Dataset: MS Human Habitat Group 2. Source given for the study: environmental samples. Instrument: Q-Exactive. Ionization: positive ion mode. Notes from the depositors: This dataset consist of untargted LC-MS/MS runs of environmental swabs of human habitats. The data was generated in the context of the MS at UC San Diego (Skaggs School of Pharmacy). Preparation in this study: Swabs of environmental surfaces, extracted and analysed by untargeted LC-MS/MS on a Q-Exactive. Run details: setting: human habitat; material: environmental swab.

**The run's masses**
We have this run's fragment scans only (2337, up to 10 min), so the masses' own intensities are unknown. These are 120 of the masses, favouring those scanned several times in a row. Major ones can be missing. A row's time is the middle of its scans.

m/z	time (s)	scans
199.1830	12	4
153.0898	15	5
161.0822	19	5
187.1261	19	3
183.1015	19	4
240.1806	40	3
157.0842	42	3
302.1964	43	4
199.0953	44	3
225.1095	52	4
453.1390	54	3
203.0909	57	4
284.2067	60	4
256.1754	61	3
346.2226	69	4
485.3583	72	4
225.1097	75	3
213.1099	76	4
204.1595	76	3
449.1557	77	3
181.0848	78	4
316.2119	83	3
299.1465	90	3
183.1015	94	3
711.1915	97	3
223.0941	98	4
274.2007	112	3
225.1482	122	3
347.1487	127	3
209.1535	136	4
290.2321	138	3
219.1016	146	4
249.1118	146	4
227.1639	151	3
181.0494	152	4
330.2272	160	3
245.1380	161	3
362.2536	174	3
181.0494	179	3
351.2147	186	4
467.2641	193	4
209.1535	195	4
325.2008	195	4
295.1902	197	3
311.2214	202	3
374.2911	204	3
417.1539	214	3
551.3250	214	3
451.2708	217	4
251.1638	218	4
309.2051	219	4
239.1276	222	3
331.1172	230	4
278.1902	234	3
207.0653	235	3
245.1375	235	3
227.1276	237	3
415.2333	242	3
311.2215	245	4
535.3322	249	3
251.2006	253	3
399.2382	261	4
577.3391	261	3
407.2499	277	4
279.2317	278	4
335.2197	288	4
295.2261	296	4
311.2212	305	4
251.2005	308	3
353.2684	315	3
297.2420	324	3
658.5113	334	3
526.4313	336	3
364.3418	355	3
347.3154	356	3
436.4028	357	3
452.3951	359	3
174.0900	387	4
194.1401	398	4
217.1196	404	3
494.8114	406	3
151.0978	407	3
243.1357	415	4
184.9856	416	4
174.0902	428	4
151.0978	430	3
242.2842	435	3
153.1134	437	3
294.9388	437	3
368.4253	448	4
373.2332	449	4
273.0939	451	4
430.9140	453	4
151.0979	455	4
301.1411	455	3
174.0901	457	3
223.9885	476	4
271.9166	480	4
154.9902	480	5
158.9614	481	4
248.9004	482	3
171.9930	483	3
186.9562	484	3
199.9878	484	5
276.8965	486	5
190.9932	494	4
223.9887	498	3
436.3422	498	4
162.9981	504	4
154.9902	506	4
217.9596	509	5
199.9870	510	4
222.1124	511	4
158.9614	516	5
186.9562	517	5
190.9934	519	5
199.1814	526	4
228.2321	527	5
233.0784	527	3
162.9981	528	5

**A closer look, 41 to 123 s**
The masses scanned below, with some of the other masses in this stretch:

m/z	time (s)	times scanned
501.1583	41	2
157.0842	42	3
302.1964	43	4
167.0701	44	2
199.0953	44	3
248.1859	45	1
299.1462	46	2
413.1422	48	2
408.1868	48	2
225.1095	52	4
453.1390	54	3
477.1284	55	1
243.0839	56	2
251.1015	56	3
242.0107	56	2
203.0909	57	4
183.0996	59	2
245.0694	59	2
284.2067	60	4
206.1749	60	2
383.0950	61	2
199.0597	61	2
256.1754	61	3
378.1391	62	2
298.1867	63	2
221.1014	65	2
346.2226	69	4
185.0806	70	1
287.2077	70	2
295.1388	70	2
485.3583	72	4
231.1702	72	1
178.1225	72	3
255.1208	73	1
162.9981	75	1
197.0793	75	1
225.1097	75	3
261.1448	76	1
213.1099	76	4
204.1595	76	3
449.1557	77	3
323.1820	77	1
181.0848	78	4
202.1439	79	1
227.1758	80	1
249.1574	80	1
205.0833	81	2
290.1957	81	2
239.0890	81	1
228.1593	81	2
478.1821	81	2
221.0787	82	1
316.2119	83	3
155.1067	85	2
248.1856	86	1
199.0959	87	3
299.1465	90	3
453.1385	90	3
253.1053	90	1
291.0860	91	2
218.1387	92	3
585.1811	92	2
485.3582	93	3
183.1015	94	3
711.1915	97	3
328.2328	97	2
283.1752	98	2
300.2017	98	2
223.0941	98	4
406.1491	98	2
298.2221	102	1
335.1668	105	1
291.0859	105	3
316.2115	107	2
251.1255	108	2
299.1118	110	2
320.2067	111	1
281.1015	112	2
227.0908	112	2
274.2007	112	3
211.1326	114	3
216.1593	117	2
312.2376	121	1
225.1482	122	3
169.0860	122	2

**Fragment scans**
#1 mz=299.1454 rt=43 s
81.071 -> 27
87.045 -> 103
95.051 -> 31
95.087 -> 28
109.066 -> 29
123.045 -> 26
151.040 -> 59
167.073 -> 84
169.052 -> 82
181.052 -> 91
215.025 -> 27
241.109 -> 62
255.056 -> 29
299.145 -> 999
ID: No annotation.

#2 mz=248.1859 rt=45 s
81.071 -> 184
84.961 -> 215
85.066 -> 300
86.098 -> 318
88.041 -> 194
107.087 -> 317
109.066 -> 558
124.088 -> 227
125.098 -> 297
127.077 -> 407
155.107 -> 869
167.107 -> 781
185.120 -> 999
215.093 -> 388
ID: Ion formula probably C12H26NO4+. This scan alone may not settle the call.

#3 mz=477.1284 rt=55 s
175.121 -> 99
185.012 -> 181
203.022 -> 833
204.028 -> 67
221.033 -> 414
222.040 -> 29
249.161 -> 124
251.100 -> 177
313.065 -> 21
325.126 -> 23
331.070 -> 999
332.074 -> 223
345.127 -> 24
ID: Likely metal adduct ion. Confidence 0.73.

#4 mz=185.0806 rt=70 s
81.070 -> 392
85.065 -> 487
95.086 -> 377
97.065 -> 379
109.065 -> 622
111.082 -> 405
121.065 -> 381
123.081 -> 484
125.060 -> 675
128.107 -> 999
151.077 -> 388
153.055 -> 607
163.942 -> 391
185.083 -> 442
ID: Composition C9H13O4+; not identified further.

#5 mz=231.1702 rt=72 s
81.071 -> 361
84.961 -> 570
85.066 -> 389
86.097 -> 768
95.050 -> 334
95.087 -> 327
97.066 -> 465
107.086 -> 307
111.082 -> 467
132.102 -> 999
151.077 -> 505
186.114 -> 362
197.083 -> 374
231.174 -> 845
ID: Ion formula probably C11H23N2O3+.

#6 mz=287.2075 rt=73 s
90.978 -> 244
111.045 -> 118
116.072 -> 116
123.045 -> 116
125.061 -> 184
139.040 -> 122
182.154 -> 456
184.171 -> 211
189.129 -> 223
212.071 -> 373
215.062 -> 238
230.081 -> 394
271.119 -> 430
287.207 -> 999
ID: Not annotated.

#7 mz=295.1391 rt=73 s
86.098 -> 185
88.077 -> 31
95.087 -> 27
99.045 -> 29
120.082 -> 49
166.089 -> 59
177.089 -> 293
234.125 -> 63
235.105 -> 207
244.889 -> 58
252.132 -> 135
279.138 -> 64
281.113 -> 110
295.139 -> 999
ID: Not annotated.

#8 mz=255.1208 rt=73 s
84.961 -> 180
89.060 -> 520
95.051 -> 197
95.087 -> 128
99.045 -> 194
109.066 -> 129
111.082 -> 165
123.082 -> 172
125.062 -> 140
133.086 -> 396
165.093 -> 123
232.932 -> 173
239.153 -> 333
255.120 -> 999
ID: Low-mass fragments fit 133.086 C6H13O3+, 89.060 C4H9O2+. Often a marker: 133.086 (polyethylene glycol unit), 89.060 (polyethylene glycol unit); isomers are possible.

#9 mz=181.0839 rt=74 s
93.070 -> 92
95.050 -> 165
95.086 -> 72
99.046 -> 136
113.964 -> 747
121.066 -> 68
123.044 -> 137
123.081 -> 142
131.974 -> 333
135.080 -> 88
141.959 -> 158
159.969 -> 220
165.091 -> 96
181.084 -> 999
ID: Ion formula probably C8H14NaO3+. This spectrum alone may not be enough to confirm it.

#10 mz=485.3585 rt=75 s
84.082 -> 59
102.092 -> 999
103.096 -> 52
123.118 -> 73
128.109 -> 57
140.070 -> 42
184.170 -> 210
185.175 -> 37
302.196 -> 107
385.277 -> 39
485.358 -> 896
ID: [M+H]+ of C26H48N2O6, probably CC1(C)CC(OC(=O)CCC(=O)OC2CC(C)(C)N(CCO)C(C)(C)C2)CC(C)(C)N1CCO. Confidence 0.71. Class: Piperidines.
Candidates for C26H48N2O6 [M+H]+, with the chance of each: CC1(C)CC(OC(=O)CCC(=O)OC2CC(C)(C)N(CCO)C(C)(C)C2)CC(C)(C)N1CCO (0.71) | CCON1C(C)(C)CC(OC(=O)CCC(=O)OC2CC(C)(C)N(OCC)C(C)(C)C2)CC1(C)C (0.04) | something else (0.25)
Peak formulas, by exact mass: m/z 102.092 C5H12NO+ | m/z 184.170 C11H22NO+ from *C1CC(C)(C)N(CCO)C(C)(C)C1 | m/z 302.196 C15H28NO5+ from *OC(=O)CCC(=O)OC1CC(C)(C)N(CCO)C(C)(C)C1 | m/z 485.358 precursor

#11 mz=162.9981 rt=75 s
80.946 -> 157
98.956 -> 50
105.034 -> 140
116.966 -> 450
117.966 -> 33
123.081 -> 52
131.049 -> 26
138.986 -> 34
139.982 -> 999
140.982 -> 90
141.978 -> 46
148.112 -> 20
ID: Likely inorganic or metal-containing ion. Confidence 0.80.

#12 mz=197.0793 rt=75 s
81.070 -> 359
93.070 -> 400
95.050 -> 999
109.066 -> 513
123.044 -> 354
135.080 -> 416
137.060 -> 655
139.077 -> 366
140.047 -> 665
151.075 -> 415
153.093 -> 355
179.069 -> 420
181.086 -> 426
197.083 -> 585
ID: Losses from the precursor: H2O to 179.069, CH2O2 to 151.075, C2H4O2 to 137.060. Low-mass fragments fit 123.044 C7H7O2+, 81.070 C6H9+.

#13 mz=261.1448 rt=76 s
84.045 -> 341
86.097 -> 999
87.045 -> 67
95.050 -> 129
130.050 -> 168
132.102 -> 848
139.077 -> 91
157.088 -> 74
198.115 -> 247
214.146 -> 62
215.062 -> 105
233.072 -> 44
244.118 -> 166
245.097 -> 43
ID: Losses from the precursor: C5H7NO3 to 132.102. Ranked ion formulas (unconfirmed): C11H21N2O5+, score 0.90. Top candidate: [M+H]+ of C11H20N2O5. If C11H21N2O5+: assigned product ions: 244.118 C11H18NO5+, 132.102 C6H14NO2+, 130.050 C5H8NO3+, 95.050 C6H7O+, 86.097 C5H12N+, 84.045 C4H6NO+. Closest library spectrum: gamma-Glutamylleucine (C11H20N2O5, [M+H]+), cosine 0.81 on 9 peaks; too weak to name it.

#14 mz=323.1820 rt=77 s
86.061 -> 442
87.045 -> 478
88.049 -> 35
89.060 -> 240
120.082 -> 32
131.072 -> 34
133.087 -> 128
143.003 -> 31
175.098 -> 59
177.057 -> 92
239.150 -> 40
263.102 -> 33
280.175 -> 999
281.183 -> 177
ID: Low-mass fragments fit 89.060 C4H9O2+, 87.045 C4H7O2+, 86.061 C4H8NO+. Often a marker: 89.060 (polyethylene glycol unit); isomers are possible.

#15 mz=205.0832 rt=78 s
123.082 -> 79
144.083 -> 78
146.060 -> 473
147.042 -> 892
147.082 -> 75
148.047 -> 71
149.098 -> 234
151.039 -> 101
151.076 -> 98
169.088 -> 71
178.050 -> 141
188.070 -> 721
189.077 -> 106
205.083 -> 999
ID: Ion formula probably C10H14NaO3+.

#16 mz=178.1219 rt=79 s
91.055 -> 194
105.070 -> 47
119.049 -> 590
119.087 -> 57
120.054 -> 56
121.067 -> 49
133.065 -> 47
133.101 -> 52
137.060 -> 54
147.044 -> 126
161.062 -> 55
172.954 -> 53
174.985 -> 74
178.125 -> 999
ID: Losses from the precursor: C3H9N to 119.049. Low-mass fragments fit 133.101 C10H13+, 105.070 C8H9+, 91.055 C7H7+. Often a marker: 91.055 (benzyl or tropylium); isomers are possible. Ranked ion formulas (unconfirmed): C11H16NO+, score 0.18.

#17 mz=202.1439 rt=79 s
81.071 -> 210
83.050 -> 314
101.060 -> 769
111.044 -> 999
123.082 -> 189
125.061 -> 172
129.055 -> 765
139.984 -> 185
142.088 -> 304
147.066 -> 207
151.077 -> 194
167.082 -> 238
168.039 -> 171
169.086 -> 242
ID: Ion formula probably C10H20NO3+. This scan alone may not settle the call.

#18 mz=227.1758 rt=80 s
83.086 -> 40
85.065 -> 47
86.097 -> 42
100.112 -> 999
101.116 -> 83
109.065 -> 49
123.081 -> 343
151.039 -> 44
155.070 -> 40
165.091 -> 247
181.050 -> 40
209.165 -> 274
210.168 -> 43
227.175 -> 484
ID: Ion C12H23N2O2+, likely [M+H]+ of C12H22N2O2; structure open. Confidence 0.78.
Candidates for C12H22N2O2 [M+H]+, with the chance of each: 1,8-diazacyclotetradecane-2,7-dione, O=C1CCCCC(=O)NCCCCCCN1 (0.36) | something else (0.64)
Peak formulas, by exact mass: m/z 85.065 C5H9O+ | m/z 86.097 C5H12N+ | m/z 100.112 C6H14N+ | m/z 109.065 C7H9O+ | m/z 209.165 C12H21N2O+ (H2O lost) | m/z 227.175 precursor

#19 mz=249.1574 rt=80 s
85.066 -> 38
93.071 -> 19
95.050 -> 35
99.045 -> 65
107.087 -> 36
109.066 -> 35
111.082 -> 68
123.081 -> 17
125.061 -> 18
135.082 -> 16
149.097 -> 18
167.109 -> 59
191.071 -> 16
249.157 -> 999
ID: Appears at about the same time as scan 18, and the two masses fit one molecule, C12H22N2O2, as [M+H]+ there and [M+Na]+ here. That would make the ion C12H22N2NaO2+.

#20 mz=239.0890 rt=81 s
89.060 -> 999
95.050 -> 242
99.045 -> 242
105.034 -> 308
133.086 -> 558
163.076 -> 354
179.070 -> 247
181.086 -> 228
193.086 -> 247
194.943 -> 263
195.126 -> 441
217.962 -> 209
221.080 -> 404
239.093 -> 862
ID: Low-mass fragments fit 133.086 C6H13O3+, 95.050 C6H7O+, 89.060 C4H9O2+. Often a marker: 133.086 (polyethylene glycol unit), 89.060 (polyethylene glycol unit); isomers are possible.

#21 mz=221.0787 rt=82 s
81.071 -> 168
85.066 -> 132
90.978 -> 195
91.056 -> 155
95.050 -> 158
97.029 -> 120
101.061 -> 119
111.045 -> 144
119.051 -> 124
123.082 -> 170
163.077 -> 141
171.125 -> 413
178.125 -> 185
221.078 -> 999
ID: Ion formula probably C10H14NaO4+. This scan alone may not settle the call.

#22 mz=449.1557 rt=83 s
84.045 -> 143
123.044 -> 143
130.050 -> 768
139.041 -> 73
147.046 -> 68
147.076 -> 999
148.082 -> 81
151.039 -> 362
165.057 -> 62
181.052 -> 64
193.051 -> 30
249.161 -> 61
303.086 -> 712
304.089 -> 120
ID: Ion C21H25N2O9+, likely [M+H]+ of C21H24N2O9; structure open. Confidence 0.88.
Candidates for C21H24N2O9 [M+H]+, with the chance of each: NC(=O)CCC(NCc1c(O)cc(O)c2c1OC(c1ccc(O)c(O)c1)C(O)C2)C(=O)O (in silico) (0.15) | something else (0.85)
Peak formulas, by exact mass: m/z 84.045 C4H6NO+ | m/z 123.044 C7H7O2+ | m/z 130.050 C5H8NO3+ | m/z 147.076 C5H11N2O3+ | m/z 151.039 C8H7O3+ | m/z 249.161 C14H21N2O2+ | m/z 303.086 C16H15O6+

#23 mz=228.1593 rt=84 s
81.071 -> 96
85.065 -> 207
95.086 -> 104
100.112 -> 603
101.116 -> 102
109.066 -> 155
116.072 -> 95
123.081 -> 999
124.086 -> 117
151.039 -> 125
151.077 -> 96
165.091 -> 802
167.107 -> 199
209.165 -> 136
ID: Composition C12H22NO3+; not identified further. This scan alone may not settle the call. Confidence 0.97.
Peak formulas, by exact mass: m/z 85.065 C5H9O+ | m/z 95.086 C7H11+ | m/z 100.112 C6H14N+ | m/z 165.091 C10H13O2+ | m/z 167.107 C10H15O2+ (C2H7NO lost)

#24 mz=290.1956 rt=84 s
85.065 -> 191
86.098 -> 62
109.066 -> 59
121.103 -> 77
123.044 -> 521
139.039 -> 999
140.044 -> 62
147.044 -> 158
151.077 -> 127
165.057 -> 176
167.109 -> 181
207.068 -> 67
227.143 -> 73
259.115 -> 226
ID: Ion formula probably C14H28NO5+. Another ion of the same compound would help confirm this. Confidence 0.54.
Peak formulas, by exact mass: m/z 85.065 C5H9O+ | m/z 123.044 C7H7O2+ | m/z 139.039 C7H7O3+ | m/z 147.044 C9H7O2+

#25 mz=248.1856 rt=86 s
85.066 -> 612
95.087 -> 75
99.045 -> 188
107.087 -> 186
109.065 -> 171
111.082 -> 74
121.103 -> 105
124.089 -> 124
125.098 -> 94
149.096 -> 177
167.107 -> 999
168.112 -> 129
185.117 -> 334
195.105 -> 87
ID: Ion C12H26NO4+, likely [M+NH4]+ of C12H22O4; structure open. Confidence 0.84.
Peak formulas, by exact mass: m/z 99.045 C5H7O2+ | m/z 109.065 C7H9O+ | m/z 149.096 C10H13O+ | m/z 167.107 C10H15O2+ | m/z 185.117 C10H17O3+

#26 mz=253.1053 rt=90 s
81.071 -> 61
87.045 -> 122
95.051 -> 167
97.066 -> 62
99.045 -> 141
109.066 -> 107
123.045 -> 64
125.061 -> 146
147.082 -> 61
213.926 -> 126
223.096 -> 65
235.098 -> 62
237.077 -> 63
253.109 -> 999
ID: Losses from the precursor: CH2O to 223.096.

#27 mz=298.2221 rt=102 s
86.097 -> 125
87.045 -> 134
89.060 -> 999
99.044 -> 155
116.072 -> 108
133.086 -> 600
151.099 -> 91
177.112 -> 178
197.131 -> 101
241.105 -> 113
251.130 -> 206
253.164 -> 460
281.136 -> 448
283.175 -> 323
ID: Losses from the precursor: C2H7N to 253.164. Low-mass fragments fit 89.060 C4H9O2+, 86.097 C5H12N+. Often a marker: 89.060 (polyethylene glycol unit); isomers are possible.

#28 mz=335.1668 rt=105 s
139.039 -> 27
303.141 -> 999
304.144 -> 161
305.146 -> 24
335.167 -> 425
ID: Losses from the precursor: CH4O to 303.141. Ranked ion formulas (unconfirmed): C13H28NaO8+, score 0.16.

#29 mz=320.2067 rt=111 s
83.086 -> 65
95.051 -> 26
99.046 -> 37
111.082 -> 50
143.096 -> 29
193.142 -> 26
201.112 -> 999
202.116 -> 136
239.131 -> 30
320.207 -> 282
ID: Ion formula probably C15H30NO6+. Another ion of the same compound would help confirm this. Confidence 0.72.
Peak formulas, by exact mass: m/z 83.086 C6H11+ | m/z 201.112 C10H17O4+ | m/z 320.207 precursor

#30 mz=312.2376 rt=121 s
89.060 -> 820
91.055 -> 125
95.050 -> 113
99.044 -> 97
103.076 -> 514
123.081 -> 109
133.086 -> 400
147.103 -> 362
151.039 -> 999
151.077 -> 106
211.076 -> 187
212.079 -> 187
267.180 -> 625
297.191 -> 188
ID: Ion C14H34NO6+, likely [M+NH4]+ of C14H30O6; structure open. This scan alone may not settle the call. Confidence 0.79.
Peak formulas, by exact mass: m/z 89.060 C4H9O2+ | m/z 91.055 C7H7+ | m/z 95.050 C6H7O+ | m/z 99.044 C5H7O2+ | m/z 103.076 C5H11O2+ | m/z 133.086 C6H13O3+ | m/z 267.180 C12H27O6+ (C2H7N lost)

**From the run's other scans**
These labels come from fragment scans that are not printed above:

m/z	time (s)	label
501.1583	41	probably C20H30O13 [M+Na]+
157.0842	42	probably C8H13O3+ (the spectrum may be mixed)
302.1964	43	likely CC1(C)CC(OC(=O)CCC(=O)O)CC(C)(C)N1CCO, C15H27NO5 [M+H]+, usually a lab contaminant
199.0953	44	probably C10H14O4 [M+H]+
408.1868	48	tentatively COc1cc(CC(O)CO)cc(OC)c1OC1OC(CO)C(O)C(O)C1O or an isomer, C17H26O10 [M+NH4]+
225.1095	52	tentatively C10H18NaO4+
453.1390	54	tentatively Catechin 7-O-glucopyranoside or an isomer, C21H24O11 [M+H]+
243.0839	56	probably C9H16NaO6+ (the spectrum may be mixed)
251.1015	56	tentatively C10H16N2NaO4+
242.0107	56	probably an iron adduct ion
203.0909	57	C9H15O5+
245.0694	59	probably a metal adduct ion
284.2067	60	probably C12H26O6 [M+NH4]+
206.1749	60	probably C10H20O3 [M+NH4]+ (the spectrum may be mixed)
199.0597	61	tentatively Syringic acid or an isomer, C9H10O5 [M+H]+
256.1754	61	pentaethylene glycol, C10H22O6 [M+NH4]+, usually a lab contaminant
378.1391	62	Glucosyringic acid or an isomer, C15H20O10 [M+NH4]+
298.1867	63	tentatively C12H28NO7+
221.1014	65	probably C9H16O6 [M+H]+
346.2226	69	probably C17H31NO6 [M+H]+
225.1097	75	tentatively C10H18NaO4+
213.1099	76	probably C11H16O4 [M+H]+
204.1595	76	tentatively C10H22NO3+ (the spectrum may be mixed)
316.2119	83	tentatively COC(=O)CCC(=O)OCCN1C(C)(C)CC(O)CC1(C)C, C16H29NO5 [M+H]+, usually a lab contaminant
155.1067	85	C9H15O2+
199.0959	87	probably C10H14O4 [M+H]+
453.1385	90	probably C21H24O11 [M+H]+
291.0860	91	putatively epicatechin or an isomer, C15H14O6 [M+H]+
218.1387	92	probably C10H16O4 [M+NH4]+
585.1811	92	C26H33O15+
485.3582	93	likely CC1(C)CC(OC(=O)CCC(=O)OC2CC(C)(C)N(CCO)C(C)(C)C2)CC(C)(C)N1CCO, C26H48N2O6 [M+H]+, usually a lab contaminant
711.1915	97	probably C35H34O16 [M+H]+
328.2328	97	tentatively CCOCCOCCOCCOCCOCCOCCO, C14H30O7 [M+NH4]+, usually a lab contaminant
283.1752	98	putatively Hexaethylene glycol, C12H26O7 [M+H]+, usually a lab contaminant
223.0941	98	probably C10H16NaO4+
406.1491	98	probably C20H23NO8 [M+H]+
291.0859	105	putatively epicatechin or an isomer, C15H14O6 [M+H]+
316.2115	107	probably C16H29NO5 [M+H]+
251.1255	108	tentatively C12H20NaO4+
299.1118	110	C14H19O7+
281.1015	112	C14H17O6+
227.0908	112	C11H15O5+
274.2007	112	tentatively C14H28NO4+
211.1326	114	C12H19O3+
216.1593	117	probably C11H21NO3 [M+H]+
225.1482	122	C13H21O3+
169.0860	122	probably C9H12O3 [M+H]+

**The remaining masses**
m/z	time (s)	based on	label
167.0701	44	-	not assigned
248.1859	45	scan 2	tentatively C12H26NO4+
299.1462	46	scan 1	not assigned
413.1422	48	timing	probably [M+Na]+ of the molecule that gives 408.1868 (tentatively COc1cc(CC(O)CO)cc(OC)c1OC1OC(CO)C(O)C(O)C1O or an isomer)
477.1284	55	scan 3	probably a metal adduct ion
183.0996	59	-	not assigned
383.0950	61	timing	probably [M+Na]+ of the molecule that gives 378.1391 (Glucosyringic acid or an isomer)
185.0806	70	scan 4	probably C9H13O4+
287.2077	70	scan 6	not assigned
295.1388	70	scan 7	not assigned
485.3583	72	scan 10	likely CC1(C)CC(OC(=O)CCC(=O)OC2CC(C)(C)N(CCO)C(C)(C)C2)CC(C)(C)N1CCO, C26H48N2O6 [M+H]+, usually a lab contaminant
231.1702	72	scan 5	tentatively C11H23N2O3+
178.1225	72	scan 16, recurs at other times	not assigned (perhaps background, or a peak's tail)
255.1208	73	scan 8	not assigned
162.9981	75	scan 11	probably an inorganic or metal-containing ion
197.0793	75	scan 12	not assigned
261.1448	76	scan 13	not assigned
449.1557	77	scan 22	probably C21H24N2O9 [M+H]+
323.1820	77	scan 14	not assigned
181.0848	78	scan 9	tentatively C8H14NaO3+
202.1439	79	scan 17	tentatively C10H20NO3+
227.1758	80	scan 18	probably C12H22N2O2 [M+H]+
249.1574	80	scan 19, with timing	probably [M+Na]+ of the molecule that gives 227.1758 (C12H22N2O2)
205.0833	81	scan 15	tentatively C10H14NaO3+
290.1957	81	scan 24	tentatively C14H28NO5+
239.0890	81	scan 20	not assigned
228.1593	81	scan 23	probably C12H22NO3+
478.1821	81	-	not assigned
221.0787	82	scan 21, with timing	probably [M+Na]+ of the molecule that gives 199.0959 (C10H14O4)
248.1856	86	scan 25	probably C12H22O4 [M+NH4]+
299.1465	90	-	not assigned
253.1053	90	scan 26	not assigned
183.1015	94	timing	probably [M+H-H2O]+ of the molecule that gives 218.1387 (C10H16O4)
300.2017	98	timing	probably [M+NH4]+ of the molecule that gives 283.1752 (putatively Hexaethylene glycol), usually a lab contaminant
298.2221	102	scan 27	not assigned
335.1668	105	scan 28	not assigned
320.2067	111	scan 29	tentatively C15H30NO6+
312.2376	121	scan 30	probably C14H30O6 [M+NH4]+

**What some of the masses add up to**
- At 48 s, 2 masses probably come from one molecule, tentatively COc1cc(CC(O)CO)cc(OC)c1OC1OC(CO)C(O)C(O)C1O or an isomer (C17H26O10): 408.1868 [M+NH4]+ and 413.1422 [M+Na]+.
- At 62 s, 2 masses probably come from one molecule, Glucosyringic acid or an isomer (C15H20O10): 378.1391 [M+NH4]+ and 383.0950 [M+Na]+.
- At 80 s, 2 masses probably come from one molecule, C12H22N2O2: 227.1758 [M+H]+ and 249.1574 [M+Na]+.
- At 87 s, 2 masses probably come from one molecule, C10H14O4: 199.0959 [M+H]+ and 221.0787 [M+Na]+.
- At 92 s, 2 masses probably come from one molecule, C10H16O4: 218.1387 [M+NH4]+ and 183.1015 [M+H-H2O]+.
- At 98 s, 2 masses probably come from one molecule, putatively Hexaethylene glycol (C12H26O7), usually a lab contaminant: 283.1752 [M+H]+ and 300.2017 [M+NH4]+.